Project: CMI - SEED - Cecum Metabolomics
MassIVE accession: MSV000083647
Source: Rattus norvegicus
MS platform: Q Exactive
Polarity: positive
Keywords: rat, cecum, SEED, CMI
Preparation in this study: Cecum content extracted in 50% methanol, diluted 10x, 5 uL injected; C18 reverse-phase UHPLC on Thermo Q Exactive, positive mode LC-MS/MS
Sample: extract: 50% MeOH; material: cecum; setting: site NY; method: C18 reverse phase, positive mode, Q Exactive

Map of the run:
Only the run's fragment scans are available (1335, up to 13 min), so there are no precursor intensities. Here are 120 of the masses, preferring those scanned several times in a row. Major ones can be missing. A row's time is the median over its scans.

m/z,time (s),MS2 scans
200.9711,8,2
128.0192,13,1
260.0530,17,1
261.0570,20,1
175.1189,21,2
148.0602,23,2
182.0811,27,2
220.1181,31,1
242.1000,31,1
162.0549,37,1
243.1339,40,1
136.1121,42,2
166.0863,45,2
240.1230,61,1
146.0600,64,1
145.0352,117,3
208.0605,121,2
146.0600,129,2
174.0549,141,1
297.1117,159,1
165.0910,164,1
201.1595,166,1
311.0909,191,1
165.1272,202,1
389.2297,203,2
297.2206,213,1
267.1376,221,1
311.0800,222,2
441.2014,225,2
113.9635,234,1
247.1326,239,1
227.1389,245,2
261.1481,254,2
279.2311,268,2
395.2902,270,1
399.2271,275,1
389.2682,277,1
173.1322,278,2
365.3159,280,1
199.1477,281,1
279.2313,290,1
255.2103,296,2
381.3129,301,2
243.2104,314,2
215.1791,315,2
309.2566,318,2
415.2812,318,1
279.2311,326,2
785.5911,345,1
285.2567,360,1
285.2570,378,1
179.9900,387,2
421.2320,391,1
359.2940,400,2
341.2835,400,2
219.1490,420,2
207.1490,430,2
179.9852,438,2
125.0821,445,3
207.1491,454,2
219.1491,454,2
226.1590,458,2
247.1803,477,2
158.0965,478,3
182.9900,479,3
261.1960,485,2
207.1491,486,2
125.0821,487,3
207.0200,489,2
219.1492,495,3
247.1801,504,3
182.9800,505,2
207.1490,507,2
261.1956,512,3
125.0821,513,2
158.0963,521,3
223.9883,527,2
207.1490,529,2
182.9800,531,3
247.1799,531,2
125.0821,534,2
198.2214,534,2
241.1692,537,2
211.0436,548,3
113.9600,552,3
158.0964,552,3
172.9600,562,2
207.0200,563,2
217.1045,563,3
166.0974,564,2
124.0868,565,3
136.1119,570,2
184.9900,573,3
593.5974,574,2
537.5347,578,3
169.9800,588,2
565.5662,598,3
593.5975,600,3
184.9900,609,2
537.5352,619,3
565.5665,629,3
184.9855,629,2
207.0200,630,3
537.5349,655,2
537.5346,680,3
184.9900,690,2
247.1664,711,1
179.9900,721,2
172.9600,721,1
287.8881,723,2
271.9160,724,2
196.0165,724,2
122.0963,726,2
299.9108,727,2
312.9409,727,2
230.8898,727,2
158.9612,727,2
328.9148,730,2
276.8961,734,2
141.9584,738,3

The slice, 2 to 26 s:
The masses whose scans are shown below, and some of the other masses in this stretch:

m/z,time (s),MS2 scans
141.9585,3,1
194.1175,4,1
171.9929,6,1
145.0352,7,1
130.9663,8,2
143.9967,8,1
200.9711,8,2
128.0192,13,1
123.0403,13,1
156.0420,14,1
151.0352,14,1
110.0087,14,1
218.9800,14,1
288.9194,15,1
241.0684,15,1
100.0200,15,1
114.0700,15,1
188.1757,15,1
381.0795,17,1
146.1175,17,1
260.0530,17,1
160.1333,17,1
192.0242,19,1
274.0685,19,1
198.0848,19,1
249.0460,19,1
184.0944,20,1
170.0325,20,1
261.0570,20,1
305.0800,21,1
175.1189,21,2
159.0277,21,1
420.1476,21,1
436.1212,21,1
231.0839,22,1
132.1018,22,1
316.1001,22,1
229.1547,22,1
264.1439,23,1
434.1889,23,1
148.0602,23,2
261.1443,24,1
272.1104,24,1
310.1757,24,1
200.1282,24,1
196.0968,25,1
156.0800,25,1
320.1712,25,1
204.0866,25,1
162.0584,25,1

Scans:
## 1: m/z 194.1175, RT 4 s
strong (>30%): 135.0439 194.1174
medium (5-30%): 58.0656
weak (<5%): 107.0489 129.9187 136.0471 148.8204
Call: Tentatively (4-carboxyphenyl)methyl-trimethylazanium, C[N+](C)(C)Cc1ccc(C(=O)O)cc1 (C11H16NO2, [M]+).
Possible structures for C11H16NO2 [M]+ (probability): (4-carboxyphenyl)methyl-trimethylazanium, C[N+](C)(C)Cc1ccc(C(=O)O)cc1 0.58; (3-carboxyphenyl)methyl-trimethylazanium, C[N+](C)(C)Cc1cccc(C(=O)O)c1 0.06; other 0.36
Peak assignments: 194.1174: C11H16NO2+ precursor; 135.0439: C8H7O2+ (C3H9N lost); 107.0489: C7H7O+ (C4H9NO lost); 58.0656: C3H8N+ (C8H8O2 lost)

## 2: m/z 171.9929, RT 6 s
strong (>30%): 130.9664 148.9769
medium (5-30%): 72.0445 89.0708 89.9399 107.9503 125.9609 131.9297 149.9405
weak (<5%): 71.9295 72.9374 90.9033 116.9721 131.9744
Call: Likely inorganic or metal-containing ion.

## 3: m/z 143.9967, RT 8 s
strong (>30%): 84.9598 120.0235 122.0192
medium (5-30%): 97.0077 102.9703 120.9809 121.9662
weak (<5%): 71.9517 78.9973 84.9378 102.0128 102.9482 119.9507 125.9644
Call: Likely inorganic or metal-containing ion. This scan alone may not settle the call.

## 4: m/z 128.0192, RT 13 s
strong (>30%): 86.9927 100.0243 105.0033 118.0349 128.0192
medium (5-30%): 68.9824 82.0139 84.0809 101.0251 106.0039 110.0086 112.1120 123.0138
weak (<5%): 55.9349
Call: Probably not a sample metabolite as such: magnesium adduct ion, MgC3H6NO3+.

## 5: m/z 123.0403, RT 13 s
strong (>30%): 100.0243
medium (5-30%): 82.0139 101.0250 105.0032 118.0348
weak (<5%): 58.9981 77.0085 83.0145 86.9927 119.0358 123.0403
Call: Probably not a sample metabolite as such: magnesium adduct ion, MgC4H7N2O+.

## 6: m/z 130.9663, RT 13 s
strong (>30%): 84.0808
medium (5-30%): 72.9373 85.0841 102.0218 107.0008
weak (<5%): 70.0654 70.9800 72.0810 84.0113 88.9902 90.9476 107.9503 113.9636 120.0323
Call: Probably not a sample metabolite as such: iron adduct ion, FeC2H5NO2+. This scan alone may not settle the call.

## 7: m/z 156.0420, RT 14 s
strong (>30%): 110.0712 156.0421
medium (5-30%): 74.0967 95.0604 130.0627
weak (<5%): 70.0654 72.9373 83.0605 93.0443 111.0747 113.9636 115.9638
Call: Likely inorganic or metal-containing ion. This scan alone may not settle the call.

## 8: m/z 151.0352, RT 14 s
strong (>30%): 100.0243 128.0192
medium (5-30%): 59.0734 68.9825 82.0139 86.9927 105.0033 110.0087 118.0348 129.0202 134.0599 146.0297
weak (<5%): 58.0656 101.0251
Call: Probably not a sample metabolite as such: magnesium adduct ion, MgC5H7N2O2+.

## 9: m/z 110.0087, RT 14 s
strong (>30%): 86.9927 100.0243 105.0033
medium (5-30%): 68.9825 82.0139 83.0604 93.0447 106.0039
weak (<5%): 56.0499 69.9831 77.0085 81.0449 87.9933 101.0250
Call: Probably not a sample metabolite as such: magnesium adduct ion, MgC3H4NO2+.

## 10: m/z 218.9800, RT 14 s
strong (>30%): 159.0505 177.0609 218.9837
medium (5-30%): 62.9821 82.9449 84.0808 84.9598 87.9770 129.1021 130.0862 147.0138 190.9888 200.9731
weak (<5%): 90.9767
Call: No confident formula. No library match.

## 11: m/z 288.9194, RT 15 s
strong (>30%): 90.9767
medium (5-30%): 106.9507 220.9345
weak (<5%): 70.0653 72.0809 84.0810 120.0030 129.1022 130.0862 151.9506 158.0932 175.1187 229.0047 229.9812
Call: Likely inorganic or metal-containing ion.

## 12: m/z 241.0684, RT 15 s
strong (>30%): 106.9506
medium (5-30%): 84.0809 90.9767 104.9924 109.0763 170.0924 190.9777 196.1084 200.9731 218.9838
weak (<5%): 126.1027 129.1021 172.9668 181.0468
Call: Ion formula C9H14NaO6+; adduct and structure open. This scan alone may not settle the call. Some main peaks are unassigned, so the spectrum may be mixed.

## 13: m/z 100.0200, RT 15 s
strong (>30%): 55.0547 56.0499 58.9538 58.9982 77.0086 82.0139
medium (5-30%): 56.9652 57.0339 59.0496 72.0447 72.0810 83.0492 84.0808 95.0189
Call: No confident formula. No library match.

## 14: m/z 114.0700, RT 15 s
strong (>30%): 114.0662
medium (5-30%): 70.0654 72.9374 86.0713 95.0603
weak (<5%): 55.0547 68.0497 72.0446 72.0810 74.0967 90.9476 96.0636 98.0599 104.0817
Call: Low-mass fragments fit 55.0547 C4H7+. No confident formula. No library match.

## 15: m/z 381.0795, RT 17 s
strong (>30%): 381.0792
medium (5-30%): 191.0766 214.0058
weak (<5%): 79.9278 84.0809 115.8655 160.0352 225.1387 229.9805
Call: Likely inorganic or metal-containing ion. This scan alone may not settle the call.

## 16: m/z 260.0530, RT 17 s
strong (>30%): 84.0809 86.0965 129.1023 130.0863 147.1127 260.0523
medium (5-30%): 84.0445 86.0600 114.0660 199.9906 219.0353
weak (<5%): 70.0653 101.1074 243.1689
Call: Tentative composition C11H11NNaO5+. Another ion of the same compound would help confirm this.

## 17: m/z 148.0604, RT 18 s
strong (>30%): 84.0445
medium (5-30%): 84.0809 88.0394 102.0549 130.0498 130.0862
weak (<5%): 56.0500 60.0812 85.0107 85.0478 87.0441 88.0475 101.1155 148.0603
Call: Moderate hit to glutamic acid, NC(CCC(=O)O)C(=O)O; C5H9NO4 as [M+H]+. The formula is firmer than the structure. (Organic acids and derivatives > Carboxylic acids and derivatives).
Peak assignments: 148.0603: C5H10NO4+ precursor; 130.0498: C5H8NO3+ (H2O lost); 102.0549: C4H8NO2+ (CH2O2 lost); 84.0445: C4H6NO+ (CH2O2 + H2O lost); 56.0500: C3H6N+ (C2H4O4 lost)

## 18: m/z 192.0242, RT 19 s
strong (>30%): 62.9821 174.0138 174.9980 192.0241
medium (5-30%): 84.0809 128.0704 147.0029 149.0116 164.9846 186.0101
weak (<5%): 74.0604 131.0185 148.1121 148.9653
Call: Appears at about the same time as scan 17, and together they fit one molecule, C5H9NO4, as [M+H]+ there and [M+2Na-H]+ here. From this scan alone: Mass differences fit NH3 to 174.9980, H2O to 174.0138, CH3NO to 147.0029, C5H7NO3 to 62.9821. No confident formula. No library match.

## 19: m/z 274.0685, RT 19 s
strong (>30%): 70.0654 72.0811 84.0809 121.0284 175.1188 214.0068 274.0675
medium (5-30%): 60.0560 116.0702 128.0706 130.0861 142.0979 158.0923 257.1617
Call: Low-mass fragments fit 130.0861 C6H12NO2+, 128.0706 C6H10NO2+, 116.0702 C5H10NO2+, 84.0809 C5H10N+, 72.0811 C4H10N+, 70.0654 C4H8N+. No confident formula. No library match.

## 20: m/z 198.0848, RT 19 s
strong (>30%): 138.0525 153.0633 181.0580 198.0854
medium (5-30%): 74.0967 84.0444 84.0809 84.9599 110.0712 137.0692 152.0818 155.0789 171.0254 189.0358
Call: [M+Na]+ of C6H13N3O3, probably Citrulline, NC(=O)NCCCC(N)C(=O)O. Class: Carboxylic acids and derivatives.
Possible structures for C6H13N3O3 [M+Na]+ (probability): Citrulline, NC(=O)NCCCC(N)C(=O)O 0.86; other 0.14
Peak assignments: 198.0854: C6H13N3NaO3+ precursor; 181.0580: C6H10N2NaO3+ (NH3 lost); 155.0789: C5H12N2NaO2+ (HNCO lost); 153.0633: C5H10N2NaO2+ (CH3NO lost); 138.0525: C5H9NNaO2+ (CH4N2O lost); 137.0692: C5H10N2NaO+ (CH3NO2 lost); 110.0712: C5H8N3+; 84.0809: C5H10N+ (CH3N2NaO3 lost); 84.0444: C4H6NO+ (C2H7N2NaO2 lost); 74.0967: C4H12N+ (C2HN2NaO3 lost)

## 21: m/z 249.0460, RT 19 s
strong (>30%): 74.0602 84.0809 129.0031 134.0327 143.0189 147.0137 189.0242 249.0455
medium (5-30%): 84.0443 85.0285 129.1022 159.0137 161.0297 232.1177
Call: Mass differences fit C2H4O2 to 189.0242. No confident formula. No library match.

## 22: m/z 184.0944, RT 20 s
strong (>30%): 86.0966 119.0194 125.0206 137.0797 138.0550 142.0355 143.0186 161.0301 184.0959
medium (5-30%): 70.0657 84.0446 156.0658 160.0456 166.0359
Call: Ion formula C7H15NNaO3+; adduct and structure open. This scan alone may not settle the call.

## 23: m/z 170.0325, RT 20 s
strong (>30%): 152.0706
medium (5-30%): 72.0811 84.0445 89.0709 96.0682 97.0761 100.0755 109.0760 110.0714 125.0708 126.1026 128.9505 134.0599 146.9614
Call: Likely inorganic or metal-containing ion. This scan alone may not settle the call.

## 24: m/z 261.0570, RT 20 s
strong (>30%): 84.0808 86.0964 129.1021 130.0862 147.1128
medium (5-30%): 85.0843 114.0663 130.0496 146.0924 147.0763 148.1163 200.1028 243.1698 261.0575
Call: Ranked ion formulas (unconfirmed): C6H17N2O5S2+, score 0.10. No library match.

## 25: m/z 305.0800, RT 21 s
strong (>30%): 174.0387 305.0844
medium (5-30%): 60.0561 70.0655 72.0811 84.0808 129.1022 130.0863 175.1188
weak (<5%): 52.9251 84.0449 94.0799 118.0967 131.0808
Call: Low-mass fragments fit 131.0808 C5H11N2O2+, 130.0863 C6H12NO2+, 129.1022 C6H13N2O+, 84.0808 C5H10N+, 84.0449 C4H6NO+, 72.0811 C4H10N+, 70.0655 C4H8N+. No confident formula. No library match.

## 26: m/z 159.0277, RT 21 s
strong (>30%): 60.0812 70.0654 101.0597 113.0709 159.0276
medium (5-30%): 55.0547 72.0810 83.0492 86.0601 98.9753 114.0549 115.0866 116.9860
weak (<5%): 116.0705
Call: Low-mass fragments fit 83.0492 C5H7O+, 55.0547 C4H7+. No confident formula. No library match.

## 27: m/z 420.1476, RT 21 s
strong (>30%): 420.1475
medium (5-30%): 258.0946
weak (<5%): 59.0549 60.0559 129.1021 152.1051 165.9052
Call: Ion C15H27NNaO11+, likely [M+Na]+ of C15H27NO11; structure open. This scan alone may not settle the call.
Peak assignments: 420.1475: C15H27NNaO11+ precursor; 258.0946: C9H17NNaO6+ (C6H10O5 lost); 152.1051: C7H15NNaO+

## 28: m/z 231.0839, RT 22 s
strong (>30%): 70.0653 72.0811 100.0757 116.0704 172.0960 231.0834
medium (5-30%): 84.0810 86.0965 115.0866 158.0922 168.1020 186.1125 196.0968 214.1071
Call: Low-mass fragments fit 158.0922 C6H12N3O2+, 115.0866 C5H11N2O+, 100.0757 C5H10NO+, 84.0810 C5H10N+, 72.0811 C4H10N+, 70.0653 C4H8N+. No confident formula. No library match.

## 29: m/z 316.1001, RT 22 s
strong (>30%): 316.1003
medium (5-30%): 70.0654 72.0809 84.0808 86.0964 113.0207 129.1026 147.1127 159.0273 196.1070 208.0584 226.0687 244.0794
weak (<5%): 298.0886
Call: [M+Na]+ of C11H19NO8, probably N-Acetylmuramic Acid, CC(=O)NC1C(O)OC(CO)C(O)C1OC(C)C(=O)O. Class: Organooxygen compounds.
Possible structures for C11H19NO8 [M+Na]+ (probability): N-Acetylmuramic Acid, CC(=O)NC1C(O)OC(CO)C(O)C1OC(C)C(=O)O 0.86; other 0.14
Peak assignments: 316.1003: C11H19NNaO8+ precursor; 298.0886: C11H17NNaO7+ (H2O lost); 244.0794: C8H15NNaO6+ (C3H4O2 lost); 226.0687: C8H13NNaO5+ (C3H6O3 lost); 208.0584: C8H11NNaO4+ (C3H8O4 lost); 113.0207: C3H6NaO3+; 86.0964: C5H12N+; 84.0808: C5H10N+; 72.0809: C4H10N+; 70.0654: C4H8N+

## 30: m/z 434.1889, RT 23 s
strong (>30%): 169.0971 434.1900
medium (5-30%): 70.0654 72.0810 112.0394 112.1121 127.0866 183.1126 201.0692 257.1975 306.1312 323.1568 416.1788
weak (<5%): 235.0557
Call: Ion C17H32N5O4S2+, likely [M+H]+ of C17H31N5O4S2; structure open. Class: Carboxylic acids and derivatives.
Peak assignments: 434.1900: C17H32N5O4S2+ precursor; 416.1788: C17H30N5O3S2+ (H2O lost); 323.1568: C12H27N4O2S2+ (C5H5NO2 lost); 257.1975: C12H25N4O2+ (C5H7NO2S2 lost); 235.0557: C8H15N2O2S2+ (C9H17N3O2 lost); 183.1126: C9H15N2O2+; 169.0971: C8H13N2O2+; 127.0866: C6H11N2O+; 112.1121: C7H14N+; 112.0394: C5H6NO2+; 72.0810: C4H10N+; 70.0654: C4H8N+

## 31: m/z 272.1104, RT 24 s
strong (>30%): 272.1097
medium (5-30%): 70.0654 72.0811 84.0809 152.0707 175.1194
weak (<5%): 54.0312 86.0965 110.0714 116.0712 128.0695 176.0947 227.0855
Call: Tentative composition C10H19NNaO6+. Another ion of the same compound would help confirm this.
Peak assignments: 272.1097: C10H19NNaO6+ precursor; 152.0707: C8H10NO2+; 128.0695: C6H10NO2+ (C4H9NaO4 lost); 116.0712: C5H10NO2+ (C5H9NaO4 lost); 86.0965: C5H12N+ (C5H7NaO6 lost); 84.0809: C5H10N+ (C5H9NaO6 lost); 72.0811: C4H10N+; 70.0654: C4H8N+; 54.0312: CH5NNa+

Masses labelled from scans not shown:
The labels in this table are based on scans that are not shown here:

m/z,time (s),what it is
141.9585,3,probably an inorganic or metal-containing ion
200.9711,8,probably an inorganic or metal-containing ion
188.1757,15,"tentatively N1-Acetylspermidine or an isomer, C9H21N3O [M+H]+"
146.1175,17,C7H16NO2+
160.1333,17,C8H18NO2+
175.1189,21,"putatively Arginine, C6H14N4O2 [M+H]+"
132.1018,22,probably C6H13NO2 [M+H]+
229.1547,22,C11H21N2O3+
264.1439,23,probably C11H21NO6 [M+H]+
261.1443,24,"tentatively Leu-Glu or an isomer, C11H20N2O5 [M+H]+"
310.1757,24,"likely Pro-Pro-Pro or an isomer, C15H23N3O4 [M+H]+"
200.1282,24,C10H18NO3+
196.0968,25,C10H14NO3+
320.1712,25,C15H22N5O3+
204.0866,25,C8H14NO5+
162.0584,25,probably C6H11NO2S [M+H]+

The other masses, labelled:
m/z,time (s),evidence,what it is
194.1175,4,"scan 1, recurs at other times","tentatively (4-carboxyphenyl)methyl-trimethylazanium, C11H16NO2 [M]+, usually a lab contaminant (perhaps background, or a peak's tail)"
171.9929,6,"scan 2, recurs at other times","probably an inorganic or metal-containing ion (perhaps background, or a peak's tail)"
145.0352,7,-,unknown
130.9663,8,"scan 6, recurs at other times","probably an iron adduct ion (perhaps background, or a peak's tail)"
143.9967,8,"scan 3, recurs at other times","probably an inorganic or metal-containing ion (perhaps background, or a peak's tail)"
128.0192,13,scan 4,probably a magnesium adduct ion
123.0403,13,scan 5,probably a magnesium adduct ion
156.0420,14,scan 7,probably an inorganic or metal-containing ion
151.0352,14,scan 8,probably a magnesium adduct ion
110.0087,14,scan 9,probably a magnesium adduct ion
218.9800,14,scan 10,unknown
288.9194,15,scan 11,probably an inorganic or metal-containing ion
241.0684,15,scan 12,probably C9H14NaO6+ (the spectrum may be mixed)
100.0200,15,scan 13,unknown
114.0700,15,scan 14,unknown
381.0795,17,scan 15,probably an inorganic or metal-containing ion
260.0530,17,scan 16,tentatively C11H11NNaO5+
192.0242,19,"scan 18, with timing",probably [M+2Na-H]+ of the molecule that gives 148.0602 (tentatively glutamic acid or an isomer)
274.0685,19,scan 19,unknown
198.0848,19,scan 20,"likely Citrulline, C6H13N3O3 [M+Na]+"
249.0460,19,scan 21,unknown
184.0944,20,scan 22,probably C7H15NNaO3+
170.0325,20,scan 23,probably an inorganic or metal-containing ion
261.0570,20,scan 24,unknown
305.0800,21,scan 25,unknown
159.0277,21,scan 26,unknown
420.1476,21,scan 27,probably C15H27NO11 [M+Na]+
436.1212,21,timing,probably [M+K]+ of the molecule that gives 420.1476 (C15H27NO11)
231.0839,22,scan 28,unknown
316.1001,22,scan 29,"likely N-Acetylmuramic Acid, C11H19NO8 [M+Na]+"
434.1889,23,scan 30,probably C17H31N5O4S2 [M+H]+
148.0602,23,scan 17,"tentatively glutamic acid or an isomer, C5H9NO4 [M+H]+"
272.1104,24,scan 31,tentatively C10H19NNaO6+
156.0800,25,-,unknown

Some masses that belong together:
- At 21 s, 2 masses probably come from one molecule, C15H27NO11: 420.1476 [M+Na]+ and 436.1212 [M+K]+.
- At 23 s, 2 masses probably come from one molecule, tentatively glutamic acid or an isomer (C5H9NO4): 148.0602 [M+H]+ and 192.0242 [M+2Na-H]+.